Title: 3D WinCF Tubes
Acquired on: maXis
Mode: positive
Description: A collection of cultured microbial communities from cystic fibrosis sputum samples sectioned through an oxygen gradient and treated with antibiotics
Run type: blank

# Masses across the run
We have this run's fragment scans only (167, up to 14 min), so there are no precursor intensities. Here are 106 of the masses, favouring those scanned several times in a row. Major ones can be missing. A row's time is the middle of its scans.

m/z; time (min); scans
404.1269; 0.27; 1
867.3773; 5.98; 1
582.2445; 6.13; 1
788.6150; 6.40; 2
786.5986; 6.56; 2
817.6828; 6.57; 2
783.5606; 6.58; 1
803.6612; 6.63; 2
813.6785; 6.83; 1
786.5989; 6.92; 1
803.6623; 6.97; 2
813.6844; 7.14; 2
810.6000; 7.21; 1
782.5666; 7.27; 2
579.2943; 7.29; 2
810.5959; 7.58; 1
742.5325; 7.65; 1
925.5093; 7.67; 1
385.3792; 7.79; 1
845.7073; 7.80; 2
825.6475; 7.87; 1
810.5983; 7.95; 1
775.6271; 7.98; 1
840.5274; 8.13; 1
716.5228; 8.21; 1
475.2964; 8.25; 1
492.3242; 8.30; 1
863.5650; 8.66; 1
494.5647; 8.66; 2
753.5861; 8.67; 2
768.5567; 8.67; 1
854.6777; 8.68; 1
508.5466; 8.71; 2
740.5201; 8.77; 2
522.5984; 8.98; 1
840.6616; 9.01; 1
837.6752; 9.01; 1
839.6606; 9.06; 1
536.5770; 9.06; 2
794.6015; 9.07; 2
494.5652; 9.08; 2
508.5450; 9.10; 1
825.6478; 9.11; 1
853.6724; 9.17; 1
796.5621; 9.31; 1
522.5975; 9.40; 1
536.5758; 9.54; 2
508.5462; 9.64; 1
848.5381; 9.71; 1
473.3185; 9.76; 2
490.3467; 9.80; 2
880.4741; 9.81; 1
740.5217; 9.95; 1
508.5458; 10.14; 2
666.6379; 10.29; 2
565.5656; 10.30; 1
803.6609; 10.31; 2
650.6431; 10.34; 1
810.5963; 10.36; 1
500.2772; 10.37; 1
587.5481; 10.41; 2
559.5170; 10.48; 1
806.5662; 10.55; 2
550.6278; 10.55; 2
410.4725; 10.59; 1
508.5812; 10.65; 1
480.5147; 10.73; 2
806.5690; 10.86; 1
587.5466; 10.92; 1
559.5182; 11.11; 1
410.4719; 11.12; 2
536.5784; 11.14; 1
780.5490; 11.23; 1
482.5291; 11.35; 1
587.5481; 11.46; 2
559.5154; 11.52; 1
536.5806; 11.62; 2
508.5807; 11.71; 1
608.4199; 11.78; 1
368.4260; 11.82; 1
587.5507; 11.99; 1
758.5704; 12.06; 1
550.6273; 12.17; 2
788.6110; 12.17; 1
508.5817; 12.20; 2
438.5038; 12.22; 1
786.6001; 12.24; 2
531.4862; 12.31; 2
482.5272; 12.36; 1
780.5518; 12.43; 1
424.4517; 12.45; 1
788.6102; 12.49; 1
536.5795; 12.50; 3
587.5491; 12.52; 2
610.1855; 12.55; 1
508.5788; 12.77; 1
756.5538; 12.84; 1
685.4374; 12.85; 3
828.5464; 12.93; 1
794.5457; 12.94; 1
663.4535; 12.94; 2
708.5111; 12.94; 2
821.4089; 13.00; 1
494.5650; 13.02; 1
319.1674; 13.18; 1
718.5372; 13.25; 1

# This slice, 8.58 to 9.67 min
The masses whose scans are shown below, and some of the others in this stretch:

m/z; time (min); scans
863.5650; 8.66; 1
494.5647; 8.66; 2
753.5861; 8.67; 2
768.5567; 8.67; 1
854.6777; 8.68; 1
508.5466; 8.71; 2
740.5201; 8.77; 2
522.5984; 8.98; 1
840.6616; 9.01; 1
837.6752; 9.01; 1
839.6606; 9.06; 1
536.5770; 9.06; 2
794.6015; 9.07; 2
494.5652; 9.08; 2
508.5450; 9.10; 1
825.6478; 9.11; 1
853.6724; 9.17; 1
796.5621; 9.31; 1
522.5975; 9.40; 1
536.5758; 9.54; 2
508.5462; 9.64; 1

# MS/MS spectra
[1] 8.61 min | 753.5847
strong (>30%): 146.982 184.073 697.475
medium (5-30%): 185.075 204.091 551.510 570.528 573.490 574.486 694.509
Ion formula probably C43H82N2O6P+. A better scan would help confirm this.
Annotated peaks:
- 551.510 = C34H67N2O3+
- 694.509 = C40H73NO6P+ loss of C3H9N

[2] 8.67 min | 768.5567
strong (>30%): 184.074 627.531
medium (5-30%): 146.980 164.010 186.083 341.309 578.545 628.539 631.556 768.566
Ion formula probably C43H79NO8P+. Class: Glycerophospholipids.
Annotated peaks:
- 164.010 = C4H7NO4P+
- 627.531 = C41H71O4+
- 628.539 = C37H75NO4P+

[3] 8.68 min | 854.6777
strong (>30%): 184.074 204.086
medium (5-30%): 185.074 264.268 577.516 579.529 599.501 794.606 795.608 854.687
Ion formula probably C47H95N2NaO7P+. The selected precursor is its M+1 isotope peak.

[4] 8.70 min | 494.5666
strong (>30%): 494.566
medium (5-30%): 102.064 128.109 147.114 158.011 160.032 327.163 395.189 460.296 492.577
Ion formula probably C34H72N+. A better scan would help confirm this. Much of the strong signal is not assigned to this ion.

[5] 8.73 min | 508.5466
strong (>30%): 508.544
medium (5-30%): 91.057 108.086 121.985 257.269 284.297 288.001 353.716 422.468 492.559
Ion formula probably C34H70NO+. A better scan would help confirm this.

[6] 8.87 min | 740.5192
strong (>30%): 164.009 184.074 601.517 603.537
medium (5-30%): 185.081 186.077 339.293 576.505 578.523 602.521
Ion formula probably C41H75NO8P+. Class: Glycerophospholipids.
Annotated peaks:
- 164.009 = C4H7NO4P+
- 185.081 = C9H13O4+
- 576.505 = C33H71NO4P+
- 601.517 = C39H69O4+
- 603.537 = C39H71O4+

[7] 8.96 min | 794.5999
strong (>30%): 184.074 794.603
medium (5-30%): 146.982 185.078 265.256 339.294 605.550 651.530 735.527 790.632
C46H85NO7P+; most likely C46H84NO7P as [M+H]+. No structure assigned. Class: Glycerophospholipids. A better scan would help confirm this.
Annotated peaks:
- 605.550 = C39H73O4+
- 735.527 = C43H76O7P+ loss of C3H9N
- 794.603 = precursor

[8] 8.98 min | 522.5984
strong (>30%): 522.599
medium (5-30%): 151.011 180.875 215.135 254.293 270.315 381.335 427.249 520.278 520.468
Ion formula probably C36H76N+.

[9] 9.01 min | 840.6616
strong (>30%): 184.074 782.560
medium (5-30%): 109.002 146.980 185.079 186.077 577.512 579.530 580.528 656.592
A weak lead: PC O-40:5, C48H88NO7P, [M+NH4]+. The selected precursor is its M+1 isotope peak.

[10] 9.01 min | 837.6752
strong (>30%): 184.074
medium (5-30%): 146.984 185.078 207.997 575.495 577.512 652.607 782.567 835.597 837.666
A weak lead: SM 44:5;O2, C49H91N2O6P, [M+H]+. The selected precursor is its M+2 isotope peak.

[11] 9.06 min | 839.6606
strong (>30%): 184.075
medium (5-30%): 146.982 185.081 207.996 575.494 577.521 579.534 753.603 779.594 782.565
A weak lead: PC O-40:5, C48H88NO7P, [M+NH4]+.
Annotated peaks:
- 753.603 = C47H82N2O3P+
- 779.594 = C46H84O7P+ loss of C2H8N2

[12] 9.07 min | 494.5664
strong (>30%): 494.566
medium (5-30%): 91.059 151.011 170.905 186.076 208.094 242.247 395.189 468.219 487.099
Ion formula probably C34H72N+. A better scan would help confirm this.

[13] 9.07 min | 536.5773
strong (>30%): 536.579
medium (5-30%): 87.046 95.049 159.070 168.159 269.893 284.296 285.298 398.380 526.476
Ion formula probably C36H74NO+. A better scan would help confirm this.

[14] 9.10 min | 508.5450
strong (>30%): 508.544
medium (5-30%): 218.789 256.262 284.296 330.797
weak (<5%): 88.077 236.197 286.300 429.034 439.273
Ion formula probably C34H70NO+.

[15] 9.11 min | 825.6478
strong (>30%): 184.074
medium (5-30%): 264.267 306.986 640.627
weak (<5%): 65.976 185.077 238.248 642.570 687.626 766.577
Likely the lipid SM 42:4;O3 (C47H89N2O7P, [M+H]+).
Annotated peaks:
- 264.267 = C18H34N+

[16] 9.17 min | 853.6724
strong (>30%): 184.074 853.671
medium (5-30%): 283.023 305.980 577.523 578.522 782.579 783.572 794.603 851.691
Ion formula probably C49H94N2O7P+.
Annotated peaks:
- 578.522 = C33H73NO4P+
- 794.603 = C46H85NO7P+ loss of C3H9N
- 853.671 = precursor

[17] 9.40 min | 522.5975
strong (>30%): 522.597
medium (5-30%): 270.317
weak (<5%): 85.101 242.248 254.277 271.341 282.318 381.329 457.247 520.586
Ion formula probably C36H76N+.

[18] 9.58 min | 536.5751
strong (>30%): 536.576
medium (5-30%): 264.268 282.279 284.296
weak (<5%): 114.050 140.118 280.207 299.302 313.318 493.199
Ion formula probably C36H74NO+.

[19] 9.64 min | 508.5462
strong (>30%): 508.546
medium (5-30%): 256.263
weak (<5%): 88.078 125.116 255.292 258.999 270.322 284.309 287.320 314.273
Ion formula probably C34H70NO+. A better scan would help confirm this.

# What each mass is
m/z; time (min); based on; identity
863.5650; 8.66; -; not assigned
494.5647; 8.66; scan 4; tentatively C34H72N+ (the spectrum may be mixed)
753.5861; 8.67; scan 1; tentatively C43H82N2O6P+
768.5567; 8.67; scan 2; tentatively C43H79NO8P+
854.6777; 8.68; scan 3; perhaps an isotope peak of C47H95N2NaO7P+
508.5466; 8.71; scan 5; tentatively C34H70NO+
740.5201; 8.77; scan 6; tentatively C41H75NO8P+
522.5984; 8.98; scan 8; tentatively C36H76N+
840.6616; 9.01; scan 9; perhaps an isotope peak of C48H92N2O7P+
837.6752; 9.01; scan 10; perhaps an isotope peak of C49H92N2O6P+
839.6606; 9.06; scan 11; tentatively PC O-40:5, C48H88NO7P [M+NH4]+
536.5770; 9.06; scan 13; tentatively C36H74NO+
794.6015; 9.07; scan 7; probably C46H84NO7P [M+H]+
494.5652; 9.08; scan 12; tentatively C34H72N+
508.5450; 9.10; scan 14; tentatively C34H70NO+
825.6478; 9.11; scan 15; likely SM 42:4;O3, C47H89N2O7P [M+H]+
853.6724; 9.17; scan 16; tentatively C49H94N2O7P+
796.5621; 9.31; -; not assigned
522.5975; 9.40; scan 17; tentatively C36H76N+
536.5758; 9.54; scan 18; tentatively C36H74NO+
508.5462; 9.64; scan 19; tentatively C34H70NO+